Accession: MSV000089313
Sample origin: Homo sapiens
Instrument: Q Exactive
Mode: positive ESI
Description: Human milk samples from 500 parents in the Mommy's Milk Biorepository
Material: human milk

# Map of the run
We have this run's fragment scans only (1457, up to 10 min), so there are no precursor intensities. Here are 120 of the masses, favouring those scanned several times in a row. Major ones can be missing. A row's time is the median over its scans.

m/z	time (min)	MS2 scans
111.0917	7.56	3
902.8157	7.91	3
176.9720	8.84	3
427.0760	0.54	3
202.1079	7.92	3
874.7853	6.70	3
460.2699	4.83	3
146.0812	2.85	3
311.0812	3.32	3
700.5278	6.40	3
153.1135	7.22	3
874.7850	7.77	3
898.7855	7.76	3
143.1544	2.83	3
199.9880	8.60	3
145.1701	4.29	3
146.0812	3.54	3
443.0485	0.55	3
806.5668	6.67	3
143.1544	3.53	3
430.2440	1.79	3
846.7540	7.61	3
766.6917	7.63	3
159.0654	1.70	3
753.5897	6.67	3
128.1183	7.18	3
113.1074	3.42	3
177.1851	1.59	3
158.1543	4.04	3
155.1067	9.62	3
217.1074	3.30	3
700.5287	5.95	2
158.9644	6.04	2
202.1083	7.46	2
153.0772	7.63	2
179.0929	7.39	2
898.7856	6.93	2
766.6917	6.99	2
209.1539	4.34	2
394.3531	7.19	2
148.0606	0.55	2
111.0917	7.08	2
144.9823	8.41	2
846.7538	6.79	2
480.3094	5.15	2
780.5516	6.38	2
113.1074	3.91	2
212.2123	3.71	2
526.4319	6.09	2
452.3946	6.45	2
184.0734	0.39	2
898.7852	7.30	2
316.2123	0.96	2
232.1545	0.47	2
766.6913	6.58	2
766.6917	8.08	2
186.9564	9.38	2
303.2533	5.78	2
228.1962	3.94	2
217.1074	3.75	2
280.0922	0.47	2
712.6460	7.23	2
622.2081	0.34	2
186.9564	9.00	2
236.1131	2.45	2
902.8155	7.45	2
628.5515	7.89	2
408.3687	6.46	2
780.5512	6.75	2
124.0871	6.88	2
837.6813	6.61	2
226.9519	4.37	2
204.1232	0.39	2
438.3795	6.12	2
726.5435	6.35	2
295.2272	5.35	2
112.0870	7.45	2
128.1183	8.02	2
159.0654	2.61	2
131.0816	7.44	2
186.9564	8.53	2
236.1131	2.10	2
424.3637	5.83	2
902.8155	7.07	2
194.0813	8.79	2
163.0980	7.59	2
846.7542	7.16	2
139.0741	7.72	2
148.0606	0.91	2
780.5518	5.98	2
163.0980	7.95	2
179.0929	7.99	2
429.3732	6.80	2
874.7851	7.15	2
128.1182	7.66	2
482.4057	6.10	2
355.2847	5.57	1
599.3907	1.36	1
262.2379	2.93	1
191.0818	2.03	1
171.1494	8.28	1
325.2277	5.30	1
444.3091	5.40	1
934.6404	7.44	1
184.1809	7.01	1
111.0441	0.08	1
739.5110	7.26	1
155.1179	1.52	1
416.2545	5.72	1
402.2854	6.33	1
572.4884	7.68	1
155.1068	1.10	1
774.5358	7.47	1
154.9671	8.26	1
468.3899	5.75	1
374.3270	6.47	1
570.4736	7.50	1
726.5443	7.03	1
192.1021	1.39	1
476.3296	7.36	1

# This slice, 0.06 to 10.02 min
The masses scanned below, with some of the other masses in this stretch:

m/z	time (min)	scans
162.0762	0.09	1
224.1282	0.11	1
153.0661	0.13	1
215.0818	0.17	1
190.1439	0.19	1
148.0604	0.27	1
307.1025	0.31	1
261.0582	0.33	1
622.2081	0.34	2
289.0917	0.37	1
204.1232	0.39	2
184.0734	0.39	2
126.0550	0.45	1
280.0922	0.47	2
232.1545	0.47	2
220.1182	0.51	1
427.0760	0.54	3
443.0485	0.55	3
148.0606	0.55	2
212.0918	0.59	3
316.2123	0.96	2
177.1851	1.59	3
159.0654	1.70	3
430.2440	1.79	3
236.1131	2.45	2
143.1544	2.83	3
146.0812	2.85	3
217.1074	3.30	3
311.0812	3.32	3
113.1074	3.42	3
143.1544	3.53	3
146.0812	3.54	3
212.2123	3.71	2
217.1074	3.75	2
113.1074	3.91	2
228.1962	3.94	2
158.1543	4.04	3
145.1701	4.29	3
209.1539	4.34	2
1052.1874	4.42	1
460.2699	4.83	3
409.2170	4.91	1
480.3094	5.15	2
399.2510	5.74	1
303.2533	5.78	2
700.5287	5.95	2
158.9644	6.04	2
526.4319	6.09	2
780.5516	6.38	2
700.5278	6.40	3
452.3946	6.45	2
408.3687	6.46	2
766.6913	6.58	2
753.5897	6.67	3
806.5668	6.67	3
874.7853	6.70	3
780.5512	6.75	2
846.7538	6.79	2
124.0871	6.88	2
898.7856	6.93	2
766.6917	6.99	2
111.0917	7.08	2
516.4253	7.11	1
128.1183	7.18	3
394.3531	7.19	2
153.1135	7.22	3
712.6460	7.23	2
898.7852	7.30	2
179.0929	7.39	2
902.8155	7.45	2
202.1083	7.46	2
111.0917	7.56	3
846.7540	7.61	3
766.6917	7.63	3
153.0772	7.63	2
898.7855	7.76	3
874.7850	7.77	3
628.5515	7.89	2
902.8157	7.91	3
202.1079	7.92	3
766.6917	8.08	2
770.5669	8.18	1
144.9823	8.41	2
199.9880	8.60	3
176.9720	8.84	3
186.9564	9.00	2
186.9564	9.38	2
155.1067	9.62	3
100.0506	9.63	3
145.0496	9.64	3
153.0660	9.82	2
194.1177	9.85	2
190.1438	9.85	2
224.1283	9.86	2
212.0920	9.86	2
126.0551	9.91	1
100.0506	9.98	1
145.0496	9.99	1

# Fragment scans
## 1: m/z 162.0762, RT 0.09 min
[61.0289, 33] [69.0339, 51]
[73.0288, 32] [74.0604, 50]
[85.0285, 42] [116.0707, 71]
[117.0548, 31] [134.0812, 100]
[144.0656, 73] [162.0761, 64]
Ion formula C6H12NO4+; adduct and structure open. (p = 1.00).
Annotated peaks: 162.0761 precursor; 144.0656 C6H10NO3+; 134.0812 C5H12NO3+; 117.0548 C5H9O3+; 116.0707 C5H10NO2+; 85.0285 C4H5O2+; 74.0604 C3H8NO+; 73.0288 C3H5O2+; 69.0339 C4H5O+; 61.0289 C2H5O2+

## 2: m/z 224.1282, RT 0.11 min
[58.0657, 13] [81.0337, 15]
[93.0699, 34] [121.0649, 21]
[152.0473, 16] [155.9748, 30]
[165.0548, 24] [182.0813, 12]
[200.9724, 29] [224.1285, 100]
Ion formula C12H18NO3+; adduct and structure open. (p = 1.00).
Annotated peaks: 224.1285 precursor; 182.0813 C9H12NO3+; 165.0548 C9H9O3+; 152.0473 C8H8O3+•; 121.0649 C8H9O+; 93.0699 C7H9+; 81.0337 C5H5O+; 58.0657 C3H8N+

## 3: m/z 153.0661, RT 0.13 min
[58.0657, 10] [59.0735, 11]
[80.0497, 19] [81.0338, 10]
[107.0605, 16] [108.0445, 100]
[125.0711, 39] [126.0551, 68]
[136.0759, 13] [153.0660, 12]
C7H9N2O2+; most likely C7H8N2O2 as [M+H]+. No structure assigned. (p = 0.85).
Annotated peaks: 153.0660 precursor; 126.0551 C6H8NO2+; 125.0711 C6H9N2O+; 108.0445 C6H6NO+; 107.0605 C6H7N2+; 81.0338 C5H5O+; 80.0497 C5H6N+

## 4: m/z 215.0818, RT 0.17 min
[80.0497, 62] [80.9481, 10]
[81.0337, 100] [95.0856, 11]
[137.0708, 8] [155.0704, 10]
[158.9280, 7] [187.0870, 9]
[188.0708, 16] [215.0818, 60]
Ion formula C12H11N2O2+; adduct and structure open. (p = 0.98).
Annotated peaks: 215.0818 precursor; 188.0708 C11H10NO2+; 187.0870 C11H11N2O+; 81.0337 C5H5O+; 80.0497 C5H6N+

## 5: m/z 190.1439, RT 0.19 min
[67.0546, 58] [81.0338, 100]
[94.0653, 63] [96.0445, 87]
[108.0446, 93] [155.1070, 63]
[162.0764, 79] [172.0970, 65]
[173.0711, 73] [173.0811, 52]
Ion formula C9H20NO3+; adduct and structure open. (p = 0.94).
Annotated peaks: 155.1070 C9H15O2+; 81.0338 C5H5O+; 67.0546 C5H7+

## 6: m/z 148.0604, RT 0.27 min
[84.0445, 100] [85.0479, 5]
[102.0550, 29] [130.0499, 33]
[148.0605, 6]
glutamic acid, C5H9NO4, [M+H]+, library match (level 2). SMILES NC(CCC(=O)O)C(=O)O. Class: Organic acids and derivatives > Carboxylic acids and derivatives.
Annotated peaks: 148.0605 precursor; 130.0499 C5H8NO3+; 102.0550 C4H8NO2+; 84.0445 C4H6NO+

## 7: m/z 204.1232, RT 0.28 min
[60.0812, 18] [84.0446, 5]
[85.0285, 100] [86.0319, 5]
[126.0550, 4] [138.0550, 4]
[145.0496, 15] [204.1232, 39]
Acetylcarnitine, C9H18NO4, [M]+, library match (level 2). SMILES CC(=O)OC(CC(=O)O)C[N+](C)(C)C. (Lipids and lipid-like molecules > Fatty Acyls).
Annotated peaks: 204.1232 precursor; 145.0496 C6H9O4+; 85.0285 C4H5O2+ acylcarnitine marker; 60.0812 C3H10N+ protonated trimethylamine

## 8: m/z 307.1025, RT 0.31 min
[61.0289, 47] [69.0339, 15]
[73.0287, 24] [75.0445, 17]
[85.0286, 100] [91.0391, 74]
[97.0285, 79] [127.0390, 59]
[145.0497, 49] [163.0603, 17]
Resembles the [M+H-H2O]+ spectrum of Melibiose (OCC1OC(OCC2OC(O)C(O)C(O)C2O)C(O)C(O)C1O, m/z 325.1129); the precursor differs by -H2O. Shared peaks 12, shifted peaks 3. That gives C12H19O9+. The link is tentative.
Annotated peaks: 163.0603 C6H11O5+; 145.0497 C6H9O4+; 127.0390 C6H7O3+; 97.0285 C5H5O2+; 91.0391 C3H7O3+; 85.0286 C4H5O2+; 73.0287 C3H5O2+; 69.0339 C4H5O+; 61.0289 C2H5O2+

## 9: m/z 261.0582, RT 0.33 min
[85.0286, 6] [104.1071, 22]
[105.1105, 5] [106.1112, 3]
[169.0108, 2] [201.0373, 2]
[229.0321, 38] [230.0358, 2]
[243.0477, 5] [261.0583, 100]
C8H14NaO8+; most likely C8H14O8 as [M+Na]+. No structure assigned. (p = 0.98).
Structure candidates for C8H14O8 [M+Na]+, most likely first: mucic acid dimethyl ester, COC(=O)C(O)C(O)C(O)C(O)C(=O)OC: 0.08; COC1(C(=O)O)OC(CO)C(O)C(O)C1O: 0.04; something else: 0.88
Annotated peaks: 261.0583 precursor; 243.0477 C8H12NaO7+; 229.0321 C7H10NaO7+; 201.0373 C6H10NaO6+; 169.0108 C5H6NaO5+; 85.0286 C4H5O2+

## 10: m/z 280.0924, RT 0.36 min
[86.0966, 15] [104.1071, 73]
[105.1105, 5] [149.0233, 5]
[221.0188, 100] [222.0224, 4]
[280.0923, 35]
C8H20NO6P, seen as [M+Na]+; assigned to Glycero-3-phosphocholine, C[N+](C)(C)CCOP(=O)([O-])OCC(O)CO. (p = 0.97). Likely class: Glycerophospholipids.
Structure candidates for C8H20NO6P [M+Na]+, most likely first: Glycero-3-phosphocholine, C[N+](C)(C)CCOP(=O)([O-])OCC(O)CO: 0.97; something else: 0.03
Annotated peaks: 280.0923 precursor; 221.0188 C5H11NaO6P+; 104.1071 C5H14NO+ choline; 86.0966 C5H12N+

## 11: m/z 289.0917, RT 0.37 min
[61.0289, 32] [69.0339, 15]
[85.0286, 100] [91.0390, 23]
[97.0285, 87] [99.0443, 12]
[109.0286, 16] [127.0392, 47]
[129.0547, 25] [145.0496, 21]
Ion formula C12H17O8+; adduct and structure open. (p = 1.00).
Annotated peaks: 145.0496 C6H9O4+; 129.0547 C6H9O3+; 127.0392 C6H7O3+; 109.0286 C6H5O2+; 99.0443 C5H7O2+; 97.0285 C5H5O2+; 91.0390 C3H7O3+; 85.0286 C4H5O2+; 69.0339 C4H5O+; 61.0289 C2H5O2+

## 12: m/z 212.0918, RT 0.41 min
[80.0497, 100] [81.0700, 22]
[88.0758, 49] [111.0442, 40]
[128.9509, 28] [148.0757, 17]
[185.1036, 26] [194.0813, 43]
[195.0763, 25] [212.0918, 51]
Ion formula probably C10H14NO4+. (p = 0.78).
Annotated peaks: 212.0918 precursor; 194.0813 C10H12NO3+; 148.0757 C9H10NO+; 111.0442 C6H7O2+; 88.0758 C4H10NO+; 81.0700 C6H9+; 80.0497 C5H6N+

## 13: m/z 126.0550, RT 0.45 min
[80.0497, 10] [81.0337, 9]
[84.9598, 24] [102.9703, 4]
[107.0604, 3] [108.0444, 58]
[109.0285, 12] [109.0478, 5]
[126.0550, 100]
C6H8NO2+; most likely C6H7NO2 as [M+H]+. No structure assigned. (p = 0.96). Likely class: Phenols.
Structure candidates for C6H7NO2 [M+H]+, most likely first: 4-aminobenzene-1,3-diol, Nc1ccc(O)cc1O: 0.06; 4-Aminocatechol, Nc1ccc(O)c(O)c1: 0.06; 3-aminobenzene-1,2-diol, Nc1cccc(O)c1O: 0.06; 2-aminobenzene-1,3-diol, Nc1c(O)cccc1O: 0.05; aminohydroquinone, Nc1cc(O)ccc1O: 0.04; something else: 0.73
Annotated peaks: 126.0550 precursor; 109.0285 C6H5O2+; 108.0444 C6H6NO+; 81.0337 C5H5O+; 80.0497 C5H6N+

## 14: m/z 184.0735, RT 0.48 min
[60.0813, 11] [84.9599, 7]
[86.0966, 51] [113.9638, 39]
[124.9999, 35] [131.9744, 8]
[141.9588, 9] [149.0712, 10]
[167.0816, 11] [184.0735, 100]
Ion formula C5H15NO4P+; adduct and structure open. (p = 1.00).
Annotated peaks: 184.0735 precursor; 124.9999 C2H6O4P+; 86.0966 C5H12N+; 60.0813 C3H10N+

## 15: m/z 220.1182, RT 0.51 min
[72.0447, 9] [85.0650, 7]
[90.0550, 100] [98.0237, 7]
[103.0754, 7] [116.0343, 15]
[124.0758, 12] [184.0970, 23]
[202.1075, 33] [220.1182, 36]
[M+H]+ of pantothenic acid (C9H17NO5); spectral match. CC(C)(CO)C(O)C(=O)NCCC(=O)O. Class: Organooxygen compounds.
Annotated peaks: 220.1182 precursor; 202.1075 C9H16NO4+; 184.0970 C9H14NO3+; 124.0758 C7H10NO+; 116.0343 C4H6NO3+; 103.0754 C5H11O2+; 98.0237 C4H4NO2+; 90.0550 C3H8NO2+; 85.0650 C5H9O+; 72.0447 C3H6NO+

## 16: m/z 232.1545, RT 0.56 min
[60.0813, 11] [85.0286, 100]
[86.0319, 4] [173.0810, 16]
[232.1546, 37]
CAR 4:0, C11H21NO4, [M+H]+ (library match). (acylcarnitine).
Annotated peaks: 232.1546 precursor; 173.0810 C8H13O4+; 85.0286 C4H5O2+; 60.0813 C3H10N+

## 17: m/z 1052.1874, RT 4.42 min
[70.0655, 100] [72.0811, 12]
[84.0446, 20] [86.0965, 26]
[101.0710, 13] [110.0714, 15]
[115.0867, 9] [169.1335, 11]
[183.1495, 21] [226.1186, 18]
Small ions: 169.1335 C9H17N2O+, 115.0867 C5H11N2O+, 110.0714 C5H8N3+, 101.0710 C4H9N2O+, 86.0965 C5H12N+, 84.0446 C4H6NO+, 72.0811 C4H10N+, 70.0655 C4H8N+. Commonly read as 86.0965 (leucine or isoleucine immonium), 84.0446 (glutamate or glutamine fragment), 70.0655 (proline immonium), though other structures fit.

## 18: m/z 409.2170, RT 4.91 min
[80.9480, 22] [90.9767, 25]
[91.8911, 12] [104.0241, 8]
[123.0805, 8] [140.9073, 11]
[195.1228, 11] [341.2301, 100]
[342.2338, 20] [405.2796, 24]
Small ions: 123.0805 C8H11O+.

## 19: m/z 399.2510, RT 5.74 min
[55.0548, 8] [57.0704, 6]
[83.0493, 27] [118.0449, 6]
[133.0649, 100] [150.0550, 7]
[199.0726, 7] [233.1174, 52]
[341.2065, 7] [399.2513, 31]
[M+H]+ of C18H39O7P; best candidate, uncertain: Tri(butoxyethyl)phosphate, CCCCOCCOP(=O)(OCCOCCCC)OCCOCCCC. This spectrum alone may not be enough to confirm it. (p = 0.57).
Structure candidates for C18H39O7P [M+H]+, most likely first: Tri(butoxyethyl)phosphate, CCCCOCCOP(=O)(OCCOCCCC)OCCOCCCC: 0.57; something else: 0.43
Annotated peaks: 399.2513 precursor; 199.0726 C6H16O5P+; 133.0649 C9H9O+; 83.0493 C5H7O+; 57.0704 C4H9+; 55.0548 C4H7+

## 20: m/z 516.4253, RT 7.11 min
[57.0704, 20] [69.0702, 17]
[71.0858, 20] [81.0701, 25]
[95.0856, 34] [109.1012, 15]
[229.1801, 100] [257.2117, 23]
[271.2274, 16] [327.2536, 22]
Ion formula probably C29H58NO6+.
Annotated peaks: 327.2536 C19H35O4+; 271.2274 C16H31O3+; 257.2117 C15H29O3+; 229.1801 C13H25O3+; 109.1012 C8H13+; 95.0856 C7H11+; 81.0701 C6H9+; 71.0858 C5H11+; 69.0702 C5H9+; 57.0704 C4H9+

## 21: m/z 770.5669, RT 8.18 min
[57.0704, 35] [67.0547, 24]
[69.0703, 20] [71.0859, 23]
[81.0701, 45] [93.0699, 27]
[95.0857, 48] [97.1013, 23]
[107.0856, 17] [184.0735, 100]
Small ions: 107.0856 C8H11+, 97.1013 C7H13+, 95.0857 C7H11+, 93.0699 C7H9+, 81.0701 C6H9+, 71.0859 C5H11+, 69.0703 C5H9+, 67.0547 C5H7+, 57.0704 C4H9+.

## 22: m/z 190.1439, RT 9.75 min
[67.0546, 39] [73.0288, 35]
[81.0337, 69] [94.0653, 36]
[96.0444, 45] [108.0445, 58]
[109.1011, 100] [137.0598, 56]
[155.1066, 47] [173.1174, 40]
Ion formula C9H20NO3+; adduct and structure open. (p = 0.94).
Annotated peaks: 173.1174 C9H17O3+; 155.1066 C9H15O2+; 109.1011 C8H13+; 81.0337 C5H5O+; 73.0288 C3H5O2+; 67.0546 C5H7+

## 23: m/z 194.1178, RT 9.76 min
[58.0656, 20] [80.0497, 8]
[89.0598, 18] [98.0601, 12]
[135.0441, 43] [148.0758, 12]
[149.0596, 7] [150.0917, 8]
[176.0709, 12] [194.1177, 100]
Ion formula C11H16NO2+; adduct and structure open. (p = 0.99).
Structure candidates, most likely first: (3-carboxyphenyl)methyl-trimethylazanium, C[N+](C)(C)Cc1cccc(C(=O)O)c1 as [M]+: 0.16; (4-carboxyphenyl)methyl-trimethylazanium, C[N+](C)(C)Cc1ccc(C(=O)O)cc1 as [M]+: 0.15; 1,3-Benzodioxolylbutanamine, CCC(N)Cc1ccc2c(c1)OCO2 as [M+H]+: 0.08; C[N+](C)(C)Cc1ccc2c(c1)OCO2 as [M]+ (in silico): 0.03; something else: 0.58
Annotated peaks: 194.1177 precursor; 150.0917 C9H12NO+; 149.0596 C9H9O2+; 148.0758 C9H10NO+; 135.0441 C8H7O2+; 98.0601 C5H8NO+; 80.0497 C5H6N+; 58.0656 C3H8N+

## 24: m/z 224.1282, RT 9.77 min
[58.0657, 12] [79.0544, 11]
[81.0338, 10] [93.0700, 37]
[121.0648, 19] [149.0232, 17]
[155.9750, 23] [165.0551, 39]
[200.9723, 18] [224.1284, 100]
Ion formula C12H18NO3+; adduct and structure open. (p = 1.00).
Annotated peaks: 224.1284 precursor; 165.0551 C9H9O3+; 121.0648 C8H9O+; 93.0700 C7H9+; 81.0338 C5H5O+; 79.0544 C6H7+; 58.0657 C3H8N+

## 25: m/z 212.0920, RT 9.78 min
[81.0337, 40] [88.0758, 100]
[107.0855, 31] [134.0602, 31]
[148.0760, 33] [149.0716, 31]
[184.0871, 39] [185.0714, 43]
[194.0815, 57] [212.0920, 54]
Ion formula C10H14NO4+; adduct and structure open. (p = 0.98).
Structure candidates for C10H13NO4 [M+H]+, most likely first: 4-[2-formyl-5-(hydroxymethyl)pyrrol-1-yl]butanoic acid, O=Cc1ccc(CO)n1CCCC(=O)O: 0.09; OCC1OC(O)C(n2cccc2)=CC1O: 0.04; something else: 0.87
Annotated peaks: 212.0920 precursor; 194.0815 C10H12NO3+; 148.0760 C9H10NO+; 134.0602 C8H8NO+; 107.0855 C8H11+; 88.0758 C4H10NO+; 81.0337 C5H5O+

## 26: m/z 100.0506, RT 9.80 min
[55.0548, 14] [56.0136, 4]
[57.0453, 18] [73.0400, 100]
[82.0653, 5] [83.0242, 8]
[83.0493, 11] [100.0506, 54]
C3H6N3O+; most likely C3H5N3O as [M+H]+. No structure assigned. (p = 0.98).
Structure candidates for C3H5N3O [M+H]+, most likely first: cyanomethylurea, N#CCNC(N)=O: 0.13; 5-amino-1H-imidazol-4-ol, Nc1[nH]cnc1O: 0.07; N=C1OC(=N)C1N (in silico): 0.06; 4-amino-1,3-dihydroimidazol-2-one, Nc1c[nH]c(=O)[nH]1: 0.05; 2,5-dihydro-1H-1,3,5-triazin-6-one, O=C1NC=NCN1: 0.05; something else: 0.64
Annotated peaks: 100.0506 precursor; 83.0242 C3H3N2O+; 73.0400 C2H5N2O+; 57.0453 C2H5N2+; 56.0136 C2H2NO+

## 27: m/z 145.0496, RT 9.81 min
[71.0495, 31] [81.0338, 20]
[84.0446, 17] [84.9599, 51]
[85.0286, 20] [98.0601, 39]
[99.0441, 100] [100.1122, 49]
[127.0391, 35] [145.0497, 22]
Ion formula C6H9O4+; adduct and structure open. (p = 1.00).
Annotated peaks: 145.0497 precursor; 127.0391 C6H7O3+; 99.0441 C5H7O2+; 85.0286 C4H5O2+; 81.0338 C5H5O+; 71.0495 C4H7O+

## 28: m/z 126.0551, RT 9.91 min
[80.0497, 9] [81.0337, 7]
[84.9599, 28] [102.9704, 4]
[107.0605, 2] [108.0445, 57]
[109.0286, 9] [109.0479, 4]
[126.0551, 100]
C6H8NO2+; most likely C6H7NO2 as [M+H]+. No structure assigned. (p = 0.96). Likely class: Phenols.
Structure candidates for C6H7NO2 [M+H]+, most likely first: 4-aminobenzene-1,3-diol, Nc1ccc(O)cc1O: 0.04; 4-Aminocatechol, Nc1ccc(O)c(O)c1: 0.04; 3-aminobenzene-1,2-diol, Nc1cccc(O)c1O: 0.04; 2-aminobenzene-1,3-diol, Nc1c(O)cccc1O: 0.04; aminohydroquinone, Nc1cc(O)ccc1O: 0.04; something else: 0.80
Annotated peaks: 126.0551 precursor; 109.0286 C6H5O2+; 108.0445 C6H6NO+; 81.0337 C5H5O+; 80.0497 C5H6N+

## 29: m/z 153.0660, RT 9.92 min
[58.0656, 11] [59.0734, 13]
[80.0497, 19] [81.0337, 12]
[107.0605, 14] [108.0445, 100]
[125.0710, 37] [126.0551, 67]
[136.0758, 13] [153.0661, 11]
C7H9N2O2+; most likely C7H8N2O2 as [M+H]+. No structure assigned. (p = 0.85).
Annotated peaks: 153.0661 precursor; 126.0551 C6H8NO2+; 125.0710 C6H9N2O+; 108.0445 C6H6NO+; 107.0605 C6H7N2+; 81.0337 C5H5O+; 80.0497 C5H6N+

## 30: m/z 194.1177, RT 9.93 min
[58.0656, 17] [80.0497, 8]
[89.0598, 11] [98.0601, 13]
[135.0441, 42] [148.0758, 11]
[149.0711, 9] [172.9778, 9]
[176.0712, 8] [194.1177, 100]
Ion formula C11H16NO2+; adduct and structure open. (p = 0.99).
Structure candidates, most likely first: (3-carboxyphenyl)methyl-trimethylazanium, C[N+](C)(C)Cc1cccc(C(=O)O)c1 as [M]+: 0.16; (4-carboxyphenyl)methyl-trimethylazanium, C[N+](C)(C)Cc1ccc(C(=O)O)cc1 as [M]+: 0.15; 1,3-Benzodioxolylbutanamine, CCC(N)Cc1ccc2c(c1)OCO2 as [M+H]+: 0.08; C[N+](C)(C)Cc1ccc2c(c1)OCO2 as [M]+ (in silico): 0.03; something else: 0.58
Annotated peaks: 194.1177 precursor; 148.0758 C9H10NO+; 135.0441 C8H7O2+; 98.0601 C5H8NO+; 80.0497 C5H6N+; 58.0656 C3H8N+

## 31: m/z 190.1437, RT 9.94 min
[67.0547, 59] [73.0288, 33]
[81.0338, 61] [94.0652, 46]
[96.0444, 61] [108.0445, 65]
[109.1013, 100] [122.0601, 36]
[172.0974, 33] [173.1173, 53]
Ion formula C9H20NO3+; adduct and structure open. (p = 0.94).
Annotated peaks: 173.1173 C9H17O3+; 109.1013 C8H13+; 81.0338 C5H5O+; 73.0288 C3H5O2+; 67.0547 C5H7+

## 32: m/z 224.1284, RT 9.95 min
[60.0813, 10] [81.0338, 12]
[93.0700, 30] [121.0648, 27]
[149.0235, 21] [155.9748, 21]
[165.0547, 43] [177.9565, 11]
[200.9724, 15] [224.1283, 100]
Ion formula C12H18NO3+; adduct and structure open. (p = 0.90).
Annotated peaks: 224.1283 precursor; 165.0547 C9H9O3+; 121.0648 C8H9O+; 93.0700 C7H9+; 81.0338 C5H5O+; 60.0813 C3H10N+

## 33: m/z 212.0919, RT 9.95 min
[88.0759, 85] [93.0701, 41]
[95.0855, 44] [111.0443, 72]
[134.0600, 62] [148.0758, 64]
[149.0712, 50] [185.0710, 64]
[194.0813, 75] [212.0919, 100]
Ion formula C10H14NO4+; adduct and structure open. (p = 0.99).
Structure candidates for C10H13NO4 [M+H]+, most likely first: 4-[2-formyl-5-(hydroxymethyl)pyrrol-1-yl]butanoic acid, O=Cc1ccc(CO)n1CCCC(=O)O: 0.09; 2-pyrrol-1-ylhexanedioic acid, O=C(O)CCCC(C(=O)O)n1cccc1: 0.05; something else: 0.86
Annotated peaks: 212.0919 precursor; 194.0813 C10H12NO3+; 148.0758 C9H10NO+; 134.0600 C8H8NO+; 111.0443 C6H7O2+; 95.0855 C7H11+; 93.0701 C7H9+; 88.0759 C4H10NO+

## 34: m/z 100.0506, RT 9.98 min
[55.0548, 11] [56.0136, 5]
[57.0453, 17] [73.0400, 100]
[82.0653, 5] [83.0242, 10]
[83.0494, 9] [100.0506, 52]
C3H6N3O+; most likely C3H5N3O as [M+H]+. No structure assigned. (p = 0.98).
Structure candidates for C3H5N3O [M+H]+, most likely first: cyanomethylurea, N#CCNC(N)=O: 0.13; 5-amino-1H-imidazol-4-ol, Nc1[nH]cnc1O: 0.07; N=C1OC(=N)C1N (in silico): 0.06; 4-amino-1,3-dihydroimidazol-2-one, Nc1c[nH]c(=O)[nH]1: 0.05; 2,5-dihydro-1H-1,3,5-triazin-6-one, O=C1NC=NCN1: 0.05; something else: 0.64
Annotated peaks: 100.0506 precursor; 83.0242 C3H3N2O+; 73.0400 C2H5N2O+; 57.0453 C2H5N2+; 56.0136 C2H2NO+

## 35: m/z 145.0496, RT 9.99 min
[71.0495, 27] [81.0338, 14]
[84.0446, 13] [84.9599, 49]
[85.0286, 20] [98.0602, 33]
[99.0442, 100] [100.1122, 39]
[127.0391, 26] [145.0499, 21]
Ion formula C6H9O4+; adduct and structure open. (p = 1.00).
Annotated peaks: 145.0499 precursor; 127.0391 C6H7O3+; 99.0442 C5H7O2+; 85.0286 C4H5O2+; 81.0338 C5H5O+; 71.0495 C4H7O+

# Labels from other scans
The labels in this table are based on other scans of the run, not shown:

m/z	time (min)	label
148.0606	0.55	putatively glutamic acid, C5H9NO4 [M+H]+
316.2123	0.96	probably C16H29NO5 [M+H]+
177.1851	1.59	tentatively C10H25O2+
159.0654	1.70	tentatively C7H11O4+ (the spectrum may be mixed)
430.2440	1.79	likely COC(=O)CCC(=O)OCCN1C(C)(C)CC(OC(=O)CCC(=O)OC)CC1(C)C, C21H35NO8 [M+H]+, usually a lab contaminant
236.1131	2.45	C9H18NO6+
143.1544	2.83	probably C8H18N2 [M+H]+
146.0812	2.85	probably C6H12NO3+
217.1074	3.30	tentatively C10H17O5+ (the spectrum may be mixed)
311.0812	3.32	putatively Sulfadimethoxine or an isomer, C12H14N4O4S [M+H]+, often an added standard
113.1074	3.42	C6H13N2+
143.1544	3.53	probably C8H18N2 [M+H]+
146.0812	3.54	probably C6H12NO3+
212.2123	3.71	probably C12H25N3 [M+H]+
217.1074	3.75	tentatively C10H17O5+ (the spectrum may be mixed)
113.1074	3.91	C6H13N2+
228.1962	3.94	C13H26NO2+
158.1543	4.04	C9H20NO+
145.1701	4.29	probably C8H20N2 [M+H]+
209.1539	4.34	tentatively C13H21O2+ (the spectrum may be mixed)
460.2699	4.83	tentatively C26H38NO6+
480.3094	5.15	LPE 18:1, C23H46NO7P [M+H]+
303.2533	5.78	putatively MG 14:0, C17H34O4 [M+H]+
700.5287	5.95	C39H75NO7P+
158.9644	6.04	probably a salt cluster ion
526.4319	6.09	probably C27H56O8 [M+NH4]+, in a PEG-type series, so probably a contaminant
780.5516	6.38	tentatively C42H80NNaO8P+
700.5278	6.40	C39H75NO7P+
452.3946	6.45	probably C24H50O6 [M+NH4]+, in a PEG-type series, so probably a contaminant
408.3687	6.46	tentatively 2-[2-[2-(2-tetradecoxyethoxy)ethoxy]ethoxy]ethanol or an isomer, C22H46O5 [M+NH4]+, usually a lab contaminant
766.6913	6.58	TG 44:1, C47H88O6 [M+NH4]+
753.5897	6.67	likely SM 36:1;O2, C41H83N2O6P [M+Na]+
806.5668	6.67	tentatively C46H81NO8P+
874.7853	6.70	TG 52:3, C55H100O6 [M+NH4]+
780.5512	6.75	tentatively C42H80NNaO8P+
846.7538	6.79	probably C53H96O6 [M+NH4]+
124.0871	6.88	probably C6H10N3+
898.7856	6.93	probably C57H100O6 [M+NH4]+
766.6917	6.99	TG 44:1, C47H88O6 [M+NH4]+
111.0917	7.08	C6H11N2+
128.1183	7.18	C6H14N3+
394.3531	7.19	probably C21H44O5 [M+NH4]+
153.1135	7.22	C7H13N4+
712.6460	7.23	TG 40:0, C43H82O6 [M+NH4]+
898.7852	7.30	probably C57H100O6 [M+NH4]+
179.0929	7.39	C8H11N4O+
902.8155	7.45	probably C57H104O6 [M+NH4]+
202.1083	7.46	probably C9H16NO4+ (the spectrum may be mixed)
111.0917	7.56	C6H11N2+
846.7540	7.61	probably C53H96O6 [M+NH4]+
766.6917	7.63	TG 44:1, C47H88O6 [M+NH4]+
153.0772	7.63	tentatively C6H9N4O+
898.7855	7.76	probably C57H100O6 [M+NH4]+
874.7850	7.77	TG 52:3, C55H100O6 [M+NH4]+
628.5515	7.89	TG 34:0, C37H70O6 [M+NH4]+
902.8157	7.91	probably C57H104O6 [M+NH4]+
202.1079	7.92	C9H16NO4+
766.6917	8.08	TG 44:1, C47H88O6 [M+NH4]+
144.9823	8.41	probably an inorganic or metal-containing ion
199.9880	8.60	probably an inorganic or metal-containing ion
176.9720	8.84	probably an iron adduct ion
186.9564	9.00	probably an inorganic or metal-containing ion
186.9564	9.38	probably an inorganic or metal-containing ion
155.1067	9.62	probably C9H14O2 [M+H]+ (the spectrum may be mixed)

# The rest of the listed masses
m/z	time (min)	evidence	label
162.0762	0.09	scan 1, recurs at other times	C6H12NO4+ (perhaps background, or a peak's tail)
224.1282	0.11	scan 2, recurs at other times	C12H18NO3+ (perhaps background, or a peak's tail)
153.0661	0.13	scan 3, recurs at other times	probably C7H8N2O2 [M+H]+ (perhaps background, or a peak's tail)
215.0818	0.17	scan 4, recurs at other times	C12H11N2O2+ (perhaps background, or a peak's tail)
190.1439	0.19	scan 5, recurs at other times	C9H20NO3+ (perhaps background, or a peak's tail)
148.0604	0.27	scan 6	putatively glutamic acid, C5H9NO4 [M+H]+
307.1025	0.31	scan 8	C12H19O9+
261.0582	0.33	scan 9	probably C8H14O8 [M+Na]+
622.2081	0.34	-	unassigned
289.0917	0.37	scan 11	C12H17O8+
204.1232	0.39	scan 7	putatively Acetylcarnitine, C9H18NO4 [M]+
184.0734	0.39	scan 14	C5H15NO4P+
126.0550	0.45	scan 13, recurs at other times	probably C6H7NO2 [M+H]+ (perhaps background, or a peak's tail)
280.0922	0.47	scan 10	Glycero-3-phosphocholine, C8H20NO6P [M+Na]+
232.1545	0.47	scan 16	putatively CAR 4:0, C11H21NO4 [M+H]+
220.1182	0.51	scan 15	putatively pantothenic acid, C9H17NO5 [M+H]+
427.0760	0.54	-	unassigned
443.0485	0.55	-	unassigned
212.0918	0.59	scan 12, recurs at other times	tentatively C10H14NO4+ (perhaps background, or a peak's tail)
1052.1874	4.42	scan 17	unassigned
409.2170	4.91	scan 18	unassigned
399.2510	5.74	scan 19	tentatively Tri(butoxyethyl)phosphate, C18H39O7P [M+H]+, usually a lab contaminant
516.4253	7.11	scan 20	tentatively C29H58NO6+
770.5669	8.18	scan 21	unassigned
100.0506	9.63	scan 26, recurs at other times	probably C3H5N3O [M+H]+ (perhaps background, or a peak's tail)
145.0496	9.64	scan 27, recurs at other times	C6H9O4+ (perhaps background, or a peak's tail)
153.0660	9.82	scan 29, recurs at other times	probably C7H8N2O2 [M+H]+ (perhaps background, or a peak's tail)
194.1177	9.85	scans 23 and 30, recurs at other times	C11H16NO2+ (perhaps background, or a peak's tail)
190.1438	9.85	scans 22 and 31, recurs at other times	C9H20NO3+ (perhaps background, or a peak's tail)
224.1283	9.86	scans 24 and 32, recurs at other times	C12H18NO3+ (perhaps background, or a peak's tail)
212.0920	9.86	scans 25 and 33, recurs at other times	C10H14NO4+ (perhaps background, or a peak's tail)
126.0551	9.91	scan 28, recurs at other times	probably C6H7NO2 [M+H]+ (perhaps background, or a peak's tail)
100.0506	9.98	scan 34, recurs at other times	probably C3H5N3O [M+H]+ (perhaps background, or a peak's tail)
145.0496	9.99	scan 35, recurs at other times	C6H9O4+ (perhaps background, or a peak's tail)